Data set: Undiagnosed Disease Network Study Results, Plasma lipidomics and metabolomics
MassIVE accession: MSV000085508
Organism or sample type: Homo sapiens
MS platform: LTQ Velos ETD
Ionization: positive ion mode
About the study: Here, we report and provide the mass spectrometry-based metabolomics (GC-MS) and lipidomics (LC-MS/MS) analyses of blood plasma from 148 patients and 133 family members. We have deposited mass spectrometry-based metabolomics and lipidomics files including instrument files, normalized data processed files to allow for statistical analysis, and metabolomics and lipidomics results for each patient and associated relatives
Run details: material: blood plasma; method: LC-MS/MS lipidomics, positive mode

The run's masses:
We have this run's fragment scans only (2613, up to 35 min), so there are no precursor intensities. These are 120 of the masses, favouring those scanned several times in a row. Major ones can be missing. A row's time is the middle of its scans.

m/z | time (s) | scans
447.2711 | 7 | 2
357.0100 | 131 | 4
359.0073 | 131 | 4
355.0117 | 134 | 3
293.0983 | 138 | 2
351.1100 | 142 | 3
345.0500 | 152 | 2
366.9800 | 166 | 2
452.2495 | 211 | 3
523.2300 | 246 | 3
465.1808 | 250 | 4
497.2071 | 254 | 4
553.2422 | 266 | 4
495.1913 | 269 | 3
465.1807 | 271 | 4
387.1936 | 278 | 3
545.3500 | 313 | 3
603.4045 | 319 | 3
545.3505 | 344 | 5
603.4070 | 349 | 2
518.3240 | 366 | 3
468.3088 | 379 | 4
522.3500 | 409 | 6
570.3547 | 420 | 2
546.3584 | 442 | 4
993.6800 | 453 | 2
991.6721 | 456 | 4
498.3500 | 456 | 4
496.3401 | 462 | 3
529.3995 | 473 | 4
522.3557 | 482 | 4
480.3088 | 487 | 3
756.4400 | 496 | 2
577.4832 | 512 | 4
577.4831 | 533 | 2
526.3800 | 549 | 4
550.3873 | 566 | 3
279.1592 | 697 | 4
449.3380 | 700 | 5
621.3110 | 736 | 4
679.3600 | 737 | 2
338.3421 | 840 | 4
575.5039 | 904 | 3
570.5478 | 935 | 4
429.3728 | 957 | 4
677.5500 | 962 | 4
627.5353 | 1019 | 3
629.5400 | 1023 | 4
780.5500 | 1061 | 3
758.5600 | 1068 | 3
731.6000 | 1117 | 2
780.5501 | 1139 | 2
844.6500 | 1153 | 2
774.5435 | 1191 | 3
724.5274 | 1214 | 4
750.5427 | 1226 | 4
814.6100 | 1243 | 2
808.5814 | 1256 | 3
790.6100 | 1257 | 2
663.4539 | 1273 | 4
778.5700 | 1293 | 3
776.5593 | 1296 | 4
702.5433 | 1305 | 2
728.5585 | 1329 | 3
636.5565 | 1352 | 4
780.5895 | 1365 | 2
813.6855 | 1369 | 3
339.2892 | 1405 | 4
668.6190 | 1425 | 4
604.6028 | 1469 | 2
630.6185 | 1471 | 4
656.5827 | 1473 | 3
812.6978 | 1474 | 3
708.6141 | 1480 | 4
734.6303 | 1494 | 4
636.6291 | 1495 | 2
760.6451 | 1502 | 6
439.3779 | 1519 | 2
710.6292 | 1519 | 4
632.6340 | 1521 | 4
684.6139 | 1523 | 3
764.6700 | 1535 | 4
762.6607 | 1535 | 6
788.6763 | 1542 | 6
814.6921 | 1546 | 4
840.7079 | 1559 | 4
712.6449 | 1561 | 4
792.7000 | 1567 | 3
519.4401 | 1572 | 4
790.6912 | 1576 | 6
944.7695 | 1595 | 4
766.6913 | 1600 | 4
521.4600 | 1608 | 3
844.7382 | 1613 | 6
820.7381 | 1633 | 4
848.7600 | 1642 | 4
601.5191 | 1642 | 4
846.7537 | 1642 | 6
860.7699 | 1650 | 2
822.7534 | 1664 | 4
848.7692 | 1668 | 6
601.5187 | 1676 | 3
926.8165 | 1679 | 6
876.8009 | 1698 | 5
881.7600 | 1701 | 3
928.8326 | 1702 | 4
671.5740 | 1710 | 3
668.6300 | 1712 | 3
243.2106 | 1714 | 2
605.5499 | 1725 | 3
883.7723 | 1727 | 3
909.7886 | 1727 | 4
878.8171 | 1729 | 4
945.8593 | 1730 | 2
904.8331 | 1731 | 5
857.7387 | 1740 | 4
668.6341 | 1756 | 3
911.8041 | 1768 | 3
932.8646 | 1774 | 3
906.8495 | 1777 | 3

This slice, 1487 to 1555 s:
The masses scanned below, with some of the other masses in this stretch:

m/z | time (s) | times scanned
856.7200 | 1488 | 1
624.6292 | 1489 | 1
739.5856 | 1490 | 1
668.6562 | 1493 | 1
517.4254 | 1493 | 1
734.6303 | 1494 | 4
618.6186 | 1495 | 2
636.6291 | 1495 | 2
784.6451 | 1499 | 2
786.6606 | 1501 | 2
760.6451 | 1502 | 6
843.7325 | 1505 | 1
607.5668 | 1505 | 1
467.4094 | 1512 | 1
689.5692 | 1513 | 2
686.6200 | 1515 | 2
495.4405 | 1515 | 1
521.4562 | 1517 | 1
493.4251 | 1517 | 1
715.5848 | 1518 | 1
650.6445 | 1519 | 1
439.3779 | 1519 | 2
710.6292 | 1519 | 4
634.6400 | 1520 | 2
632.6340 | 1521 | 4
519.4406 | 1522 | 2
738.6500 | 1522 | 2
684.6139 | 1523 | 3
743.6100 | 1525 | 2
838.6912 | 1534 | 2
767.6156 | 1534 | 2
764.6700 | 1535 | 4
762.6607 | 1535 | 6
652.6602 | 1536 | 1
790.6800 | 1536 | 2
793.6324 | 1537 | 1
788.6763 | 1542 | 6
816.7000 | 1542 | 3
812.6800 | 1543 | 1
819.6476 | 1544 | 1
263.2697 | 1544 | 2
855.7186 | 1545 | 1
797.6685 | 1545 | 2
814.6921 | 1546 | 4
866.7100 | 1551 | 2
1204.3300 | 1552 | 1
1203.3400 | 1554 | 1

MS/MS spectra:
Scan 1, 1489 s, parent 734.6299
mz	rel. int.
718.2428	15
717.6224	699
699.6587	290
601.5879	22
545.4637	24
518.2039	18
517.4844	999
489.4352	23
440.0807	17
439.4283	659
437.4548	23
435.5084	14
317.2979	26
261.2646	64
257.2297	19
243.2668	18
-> Best ion formula, uncertain: C45H84NO6+. Estimated probability 0.76.
Fragment ions:
m/z 517.4844 C31H65O5+
m/z 439.4283 C32H55+

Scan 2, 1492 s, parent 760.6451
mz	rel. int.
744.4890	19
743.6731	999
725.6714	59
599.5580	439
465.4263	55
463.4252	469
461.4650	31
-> Ion formula C47H86NO6+; adduct and structure open. A better scan would help confirm this. Some main peaks are unassigned, so the spectrum may be mixed.

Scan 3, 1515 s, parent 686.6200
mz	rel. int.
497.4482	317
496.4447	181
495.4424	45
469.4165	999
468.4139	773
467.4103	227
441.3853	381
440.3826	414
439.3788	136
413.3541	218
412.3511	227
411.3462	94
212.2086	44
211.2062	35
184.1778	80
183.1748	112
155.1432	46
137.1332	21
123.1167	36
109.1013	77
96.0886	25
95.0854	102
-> Ion formula C41H82NO6+; adduct and structure open. What was isolated is the M+2 isotope of that ion.

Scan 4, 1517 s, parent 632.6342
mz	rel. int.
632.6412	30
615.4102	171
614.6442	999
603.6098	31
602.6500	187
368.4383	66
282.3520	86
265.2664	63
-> Reads as inorganic or metal-containing ion. Estimated probability 0.80.

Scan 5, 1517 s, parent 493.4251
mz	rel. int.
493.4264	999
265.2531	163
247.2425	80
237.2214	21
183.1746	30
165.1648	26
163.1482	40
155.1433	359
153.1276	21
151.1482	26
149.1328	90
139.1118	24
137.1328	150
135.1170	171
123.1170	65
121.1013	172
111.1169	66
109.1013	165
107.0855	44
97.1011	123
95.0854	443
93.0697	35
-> Ion formula C31H57O4+; adduct and structure open. Estimated probability 0.98.
Fragment ions:
m/z 493.4264 precursor
m/z 265.2531 C18H33O+
m/z 247.2425 C18H31+
m/z 237.2214 C16H29O+
m/z 183.1746 C12H23O+
m/z 165.1648 C12H21+
m/z 163.1482 C12H19+
m/z 155.1433 C10H19O+
m/z 153.1276 C10H17O+
m/z 151.1482 C11H19+
m/z 149.1328 C11H17+
m/z 139.1118 C9H15O+
m/z 137.1328 C10H17+
m/z 135.1170 C10H15+
m/z 123.1170 C9H15+
m/z 121.1013 C9H13+
m/z 111.1169 C8H15+
m/z 109.1013 C8H13+
m/z 107.0855 C8H11+
m/z 97.1011 C7H13+
m/z 95.0854 C7H11+
m/z 93.0697 C7H9+

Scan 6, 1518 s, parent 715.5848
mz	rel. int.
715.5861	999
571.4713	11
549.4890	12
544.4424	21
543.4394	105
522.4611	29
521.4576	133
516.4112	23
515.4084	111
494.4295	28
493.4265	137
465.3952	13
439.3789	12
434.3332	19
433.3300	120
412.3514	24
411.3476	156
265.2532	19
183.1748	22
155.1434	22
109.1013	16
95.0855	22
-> Ion C43H80NaO6+, likely [M+Na]+ of C43H80O6; structure open. Estimated probability 0.99. Class: Glycerolipids.
Fragment ions:
m/z 715.5861 precursor
m/z 571.4713 C35H64NaO4+
m/z 549.4890 C35H65O4+
m/z 543.4394 C33H60NaO4+
m/z 521.4576 C33H61O4+
m/z 515.4084 C31H56NaO4+
m/z 493.4265 C31H57O4+
m/z 465.3952 C29H53O4+
m/z 439.3789 C27H51O4+
m/z 411.3476 C25H47O4+
m/z 265.2532 C18H33O+
m/z 183.1748 C12H23O+
m/z 155.1434 C10H19O+
m/z 109.1013 C8H13+
m/z 95.0855 C7H11+

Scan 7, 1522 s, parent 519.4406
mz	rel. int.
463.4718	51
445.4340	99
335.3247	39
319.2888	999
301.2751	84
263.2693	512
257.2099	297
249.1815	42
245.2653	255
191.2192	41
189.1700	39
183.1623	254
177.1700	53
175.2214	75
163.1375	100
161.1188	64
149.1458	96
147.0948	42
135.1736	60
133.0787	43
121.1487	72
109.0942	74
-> Ion formula C33H59O4+; adduct and structure open. A better scan would help confirm this.

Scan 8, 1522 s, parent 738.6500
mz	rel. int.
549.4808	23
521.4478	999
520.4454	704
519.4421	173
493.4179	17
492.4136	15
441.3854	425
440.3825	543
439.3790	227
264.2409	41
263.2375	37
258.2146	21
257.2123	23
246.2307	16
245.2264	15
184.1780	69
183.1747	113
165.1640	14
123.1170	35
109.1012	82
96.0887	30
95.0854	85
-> By mass alone: 109.1012 C8H13+, 95.0854 C7H11+.

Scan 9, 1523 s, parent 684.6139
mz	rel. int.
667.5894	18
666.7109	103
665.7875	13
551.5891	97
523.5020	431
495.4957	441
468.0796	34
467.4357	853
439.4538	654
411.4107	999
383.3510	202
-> Ion formula C41H82NO6+; adduct and structure open. A better scan would help confirm this.

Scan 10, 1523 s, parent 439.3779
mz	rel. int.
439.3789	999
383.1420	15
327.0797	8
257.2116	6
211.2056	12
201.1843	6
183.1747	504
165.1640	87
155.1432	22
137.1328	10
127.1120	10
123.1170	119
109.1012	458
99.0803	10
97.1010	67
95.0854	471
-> Best ion formula, uncertain: C27H51O4+. Estimated probability 0.80. Class: Glycerolipids.
Fragment ions:
m/z 439.3789 precursor
m/z 183.1747 C12H23O+
m/z 165.1640 C12H21+
m/z 155.1432 C10H19O+
m/z 123.1170 C9H15+
m/z 109.1012 C8H13+
m/z 97.1010 C7H13+
m/z 95.0854 C7H11+

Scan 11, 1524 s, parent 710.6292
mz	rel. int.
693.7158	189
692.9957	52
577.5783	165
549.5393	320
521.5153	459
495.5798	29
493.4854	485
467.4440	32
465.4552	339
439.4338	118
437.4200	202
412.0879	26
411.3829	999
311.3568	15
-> Comes out with scan 6, and together they fit one molecule, C43H80O6, as [M+Na]+ there and [M+NH4]+ here. That would make the ion C43H84NO6+.
Fragment ions:
m/z 549.5393 C40H69+
m/z 411.3829 C26H51O3+

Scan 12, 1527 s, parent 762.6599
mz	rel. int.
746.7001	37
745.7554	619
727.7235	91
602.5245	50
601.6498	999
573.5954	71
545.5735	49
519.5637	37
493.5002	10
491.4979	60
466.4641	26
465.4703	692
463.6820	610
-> Ion formula C47H88NO6+; adduct and structure open. A better scan would help confirm this.

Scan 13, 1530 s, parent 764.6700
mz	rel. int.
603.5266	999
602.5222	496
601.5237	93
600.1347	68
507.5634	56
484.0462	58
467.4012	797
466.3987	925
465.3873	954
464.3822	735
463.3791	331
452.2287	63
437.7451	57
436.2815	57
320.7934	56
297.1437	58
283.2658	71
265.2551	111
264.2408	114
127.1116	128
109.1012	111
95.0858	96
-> Best ion formula, uncertain: C47H88NO6+. What was isolated is the M+2 isotope of that ion.

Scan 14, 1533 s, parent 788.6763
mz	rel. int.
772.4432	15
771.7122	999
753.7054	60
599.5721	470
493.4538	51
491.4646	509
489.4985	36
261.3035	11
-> Best ion formula, uncertain: C49H90NO6+. A better scan would help confirm this. Some main peaks are unassigned, so the spectrum may be mixed.

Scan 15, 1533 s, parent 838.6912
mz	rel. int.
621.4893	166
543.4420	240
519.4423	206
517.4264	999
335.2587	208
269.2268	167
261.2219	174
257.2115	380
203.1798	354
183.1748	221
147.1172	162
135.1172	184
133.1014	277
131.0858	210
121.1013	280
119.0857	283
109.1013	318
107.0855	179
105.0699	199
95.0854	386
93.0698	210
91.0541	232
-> Lipid: TG 50:7 (C53H88O6, [M+NH4]+).
Fragment ions:
m/z 621.4893 C41H65O4+
m/z 543.4420 C35H59O4+
m/z 519.4423 C33H59O4+
m/z 517.4264 C33H57O4+
m/z 335.2587 C21H35O3+
m/z 269.2268 C20H29+
m/z 261.2219 C18H29O+
m/z 257.2115 C15H29O3+
m/z 203.1798 C15H23+
m/z 183.1748 C12H23O+
m/z 147.1172 C11H15+
m/z 135.1172 C10H15+
m/z 133.1014 C10H13+
m/z 131.0858 C10H11+
m/z 121.1013 C9H13+
m/z 119.0857 C9H11+
m/z 109.1013 C8H13+
m/z 107.0855 C8H11+
m/z 105.0699 C8H9+
m/z 95.0854 C7H11+
m/z 93.0698 C7H9+
m/z 91.0541 C7H7+

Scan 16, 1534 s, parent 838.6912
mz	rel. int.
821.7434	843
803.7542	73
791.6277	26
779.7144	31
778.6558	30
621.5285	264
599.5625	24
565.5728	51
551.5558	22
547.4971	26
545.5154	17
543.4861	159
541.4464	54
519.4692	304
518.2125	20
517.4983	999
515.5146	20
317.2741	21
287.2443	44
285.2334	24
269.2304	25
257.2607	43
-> Best ion formula, uncertain: C53H92NO6+.

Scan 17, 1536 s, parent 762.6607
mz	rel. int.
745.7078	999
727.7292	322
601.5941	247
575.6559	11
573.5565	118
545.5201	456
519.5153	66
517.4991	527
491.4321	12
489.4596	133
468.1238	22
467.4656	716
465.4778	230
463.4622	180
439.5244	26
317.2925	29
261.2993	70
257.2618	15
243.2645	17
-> Ion formula C47H88NO6+; adduct and structure open. A better scan would help confirm this.

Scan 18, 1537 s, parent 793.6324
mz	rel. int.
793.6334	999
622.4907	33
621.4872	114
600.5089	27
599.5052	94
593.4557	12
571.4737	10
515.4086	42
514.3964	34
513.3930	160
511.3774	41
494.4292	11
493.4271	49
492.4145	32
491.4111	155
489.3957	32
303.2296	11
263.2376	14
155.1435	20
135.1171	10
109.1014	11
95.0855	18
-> Ion C49H86NaO6+, likely [M+Na]+ of C49H86O6; structure open. Estimated probability 0.94.
Fragment ions:
m/z 793.6334 precursor
m/z 621.4872 C39H66NaO4+
m/z 599.5052 C39H67O4+
m/z 593.4557 C37H62NaO4+
m/z 571.4737 C37H63O4+
m/z 493.4271 C31H57O4+
m/z 491.4111 C31H55O4+
m/z 489.3957 C31H53O4+
m/z 303.2296 C18H32NaO2+
m/z 263.2376 C18H31O+
m/z 155.1435 C10H19O+
m/z 135.1171 C10H15+
m/z 109.1014 C8H13+
m/z 95.0855 C7H11+

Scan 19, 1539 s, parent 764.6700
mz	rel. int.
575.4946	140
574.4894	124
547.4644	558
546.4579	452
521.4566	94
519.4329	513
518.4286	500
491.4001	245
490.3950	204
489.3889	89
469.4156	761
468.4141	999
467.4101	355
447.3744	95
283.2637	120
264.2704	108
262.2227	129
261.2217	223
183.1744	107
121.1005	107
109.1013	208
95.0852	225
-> By mass alone: 121.1005 C9H13+, 109.1013 C8H13+, 95.0852 C7H11+.

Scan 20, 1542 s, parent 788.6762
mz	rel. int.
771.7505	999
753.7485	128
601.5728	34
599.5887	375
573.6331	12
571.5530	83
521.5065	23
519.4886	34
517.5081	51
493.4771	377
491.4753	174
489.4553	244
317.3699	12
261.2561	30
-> Best ion formula, uncertain: C49H90NO6+. A better scan would help confirm this. Some main peaks are unassigned, so the spectrum may be mixed.

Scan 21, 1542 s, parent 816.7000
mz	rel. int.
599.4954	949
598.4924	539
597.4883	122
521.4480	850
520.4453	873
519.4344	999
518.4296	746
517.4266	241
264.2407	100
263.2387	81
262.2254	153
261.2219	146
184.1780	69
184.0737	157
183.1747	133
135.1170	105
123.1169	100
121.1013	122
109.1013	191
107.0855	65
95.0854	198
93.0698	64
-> By mass alone: 135.1170 C10H15+, 123.1169 C9H15+, 121.1013 C9H13+, 109.1013 C8H13+, 107.0855 C8H11+, 95.0854 C7H11+, 93.0698 C7H9+.

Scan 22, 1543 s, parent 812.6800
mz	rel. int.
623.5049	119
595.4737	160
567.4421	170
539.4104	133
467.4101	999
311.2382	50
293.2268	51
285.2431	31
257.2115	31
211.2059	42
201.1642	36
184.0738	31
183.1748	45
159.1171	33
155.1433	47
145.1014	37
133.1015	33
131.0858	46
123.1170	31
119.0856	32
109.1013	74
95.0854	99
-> [M+NH4]+ of TG 48:6, C51H86O6 (rule-based lipid annotation).
Fragment ions:
m/z 623.5049 C41H67O4+
m/z 595.4737 C39H63O4+
m/z 567.4421 C37H59O4+
m/z 539.4104 C35H55O4+
m/z 467.4101 C29H55O4+
m/z 311.2382 C22H31O+
m/z 293.2268 C22H29+
m/z 211.2059 C14H27O+
m/z 183.1748 C12H23O+
m/z 155.1433 C10H19O+
m/z 131.0858 C10H11+
m/z 109.1013 C8H13+
m/z 95.0854 C7H11+

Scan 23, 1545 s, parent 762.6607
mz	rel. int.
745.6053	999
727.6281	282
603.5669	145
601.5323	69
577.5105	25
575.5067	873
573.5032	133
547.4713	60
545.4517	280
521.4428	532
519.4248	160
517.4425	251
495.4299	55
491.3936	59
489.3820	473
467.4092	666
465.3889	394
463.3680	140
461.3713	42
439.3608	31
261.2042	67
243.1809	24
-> Best ion formula, uncertain: C47H88NO6+. Estimated probability 0.78. Class: Glycerolipids.
Fragment ions:
m/z 727.6281 C47H83O5+ (H2O + NH3 lost)
m/z 575.5067 C37H67O4+
m/z 547.4713 C35H63O4+
m/z 521.4428 C32H59NO4+•
m/z 489.3820 C30H51NO4+•
m/z 467.4092 C29H55O4+
m/z 463.3680 C28H49NO4+•

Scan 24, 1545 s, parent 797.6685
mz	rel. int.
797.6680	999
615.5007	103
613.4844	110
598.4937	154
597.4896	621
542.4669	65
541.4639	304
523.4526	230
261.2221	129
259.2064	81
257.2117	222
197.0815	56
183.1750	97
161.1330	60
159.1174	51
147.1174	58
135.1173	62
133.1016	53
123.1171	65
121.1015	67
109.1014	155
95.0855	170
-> By mass alone: 161.1330 C12H17+, 159.1174 C12H15+, 147.1174 C11H15+, 135.1173 C10H15+, 133.1016 C10H13+, 123.1171 C9H15+, 121.1015 C9H13+, 109.1014 C8H13+, 95.0855 C7H11+.

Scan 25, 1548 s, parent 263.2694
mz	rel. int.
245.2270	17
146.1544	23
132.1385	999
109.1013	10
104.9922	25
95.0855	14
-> Best ion formula, uncertain: C14H35N2O2+. Estimated probability 0.74.
Fragment ions:
m/z 132.1385 C7H18NO+

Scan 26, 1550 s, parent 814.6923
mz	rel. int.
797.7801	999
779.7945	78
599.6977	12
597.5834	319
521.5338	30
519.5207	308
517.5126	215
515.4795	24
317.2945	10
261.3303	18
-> Ion formula C51H92NO6+; adduct and structure open. A better scan would help confirm this. Some main peaks are unassigned, so the spectrum may be mixed.

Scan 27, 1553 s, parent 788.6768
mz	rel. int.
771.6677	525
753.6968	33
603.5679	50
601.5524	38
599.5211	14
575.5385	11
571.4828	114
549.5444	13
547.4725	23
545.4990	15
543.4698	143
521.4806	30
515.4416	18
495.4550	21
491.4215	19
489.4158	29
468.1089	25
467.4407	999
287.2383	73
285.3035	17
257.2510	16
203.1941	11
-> Best ion formula, uncertain: C49H90NO6+. Some main peaks are unassigned, so the spectrum may be mixed.

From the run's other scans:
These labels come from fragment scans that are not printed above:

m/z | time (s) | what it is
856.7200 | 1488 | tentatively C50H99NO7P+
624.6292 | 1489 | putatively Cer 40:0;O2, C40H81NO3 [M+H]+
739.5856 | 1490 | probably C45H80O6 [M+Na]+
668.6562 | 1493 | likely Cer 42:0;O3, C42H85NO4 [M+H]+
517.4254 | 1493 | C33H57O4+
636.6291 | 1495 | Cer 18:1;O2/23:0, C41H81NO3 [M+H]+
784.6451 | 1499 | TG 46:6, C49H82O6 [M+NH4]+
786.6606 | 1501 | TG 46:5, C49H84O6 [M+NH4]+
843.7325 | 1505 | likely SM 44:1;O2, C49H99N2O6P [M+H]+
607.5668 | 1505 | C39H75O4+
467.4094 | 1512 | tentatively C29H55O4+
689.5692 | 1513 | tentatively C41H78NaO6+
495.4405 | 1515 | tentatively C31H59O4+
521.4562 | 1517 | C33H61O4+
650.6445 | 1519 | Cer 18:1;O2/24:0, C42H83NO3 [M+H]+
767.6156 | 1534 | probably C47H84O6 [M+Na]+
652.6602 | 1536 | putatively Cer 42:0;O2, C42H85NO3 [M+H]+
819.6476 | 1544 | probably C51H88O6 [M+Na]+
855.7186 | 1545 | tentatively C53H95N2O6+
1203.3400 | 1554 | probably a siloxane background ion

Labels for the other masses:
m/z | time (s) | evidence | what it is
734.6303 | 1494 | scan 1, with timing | probably [M+NH4]+ of the molecule that gives 739.5856 (C45H80O6)
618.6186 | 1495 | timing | probably [M+H-H2O]+ of the molecule that gives 636.6291 (Cer 18:1;O2/23:0)
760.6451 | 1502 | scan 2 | probably C47H86NO6+ (the spectrum may be mixed)
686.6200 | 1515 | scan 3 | perhaps an isotope peak of C41H82NO6+
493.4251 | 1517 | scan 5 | C31H57O4+
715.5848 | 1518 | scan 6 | probably C43H80O6 [M+Na]+
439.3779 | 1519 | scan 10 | tentatively C27H51O4+
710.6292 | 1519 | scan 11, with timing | probably [M+NH4]+ of the molecule that gives 715.5848 (C43H80O6)
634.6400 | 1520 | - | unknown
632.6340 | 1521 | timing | probably [M+H-H2O]+ of the molecule that gives 650.6445 (Cer 18:1;O2/24:0)
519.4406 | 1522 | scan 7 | probably C33H59O4+
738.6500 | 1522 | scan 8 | unknown
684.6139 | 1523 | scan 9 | probably C41H82NO6+
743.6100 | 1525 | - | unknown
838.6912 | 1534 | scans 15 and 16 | TG 50:7, C53H88O6 [M+NH4]+
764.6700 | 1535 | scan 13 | perhaps an isotope peak of C47H88NO6+
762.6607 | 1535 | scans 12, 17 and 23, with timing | probably [M+NH4]+ of the molecule that gives 767.6156 (C47H84O6)
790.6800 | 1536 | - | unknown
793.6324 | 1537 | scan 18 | probably C49H86O6 [M+Na]+
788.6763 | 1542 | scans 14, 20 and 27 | tentatively C49H90NO6+ (the spectrum may be mixed)
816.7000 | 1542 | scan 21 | unknown
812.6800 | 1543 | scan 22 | TG 48:6, C51H86O6 [M+NH4]+
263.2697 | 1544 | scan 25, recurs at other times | tentatively C14H35N2O2+ (perhaps background, or a peak's tail)
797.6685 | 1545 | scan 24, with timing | probably [M+H]+ of the molecule that gives 819.6476 (C51H88O6)
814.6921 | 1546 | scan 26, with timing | probably [M+NH4]+ of the molecule that gives 819.6476 (C51H88O6)
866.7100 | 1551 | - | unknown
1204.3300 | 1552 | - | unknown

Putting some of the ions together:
- At 1490 s, 2 masses probably come from one molecule, C45H80O6: 739.5856 [M+Na]+ and 734.6303 [M+NH4]+.
- At 1495 s, 2 masses probably come from one molecule, Cer 18:1;O2/23:0 (C41H81NO3): 636.6291 [M+H]+ and 618.6186 [M+H-H2O]+.
- At 1518 s, 2 masses probably come from one molecule, C43H80O6: 715.5848 [M+Na]+ and 710.6292 [M+NH4]+.
- At 1519 s, 2 masses probably come from one molecule, Cer 18:1;O2/24:0 (C42H83NO3): 650.6445 [M+H]+ and 632.6340 [M+H-H2O]+.
- At 1534 s, 2 masses probably come from one molecule, C47H84O6: 767.6156 [M+Na]+ and 762.6607 [M+NH4]+.
- At 1544 s, 3 masses probably come from one molecule, C51H88O6: 819.6476 [M+Na]+, 797.6685 [M+H]+ and 814.6921 [M+NH4]+.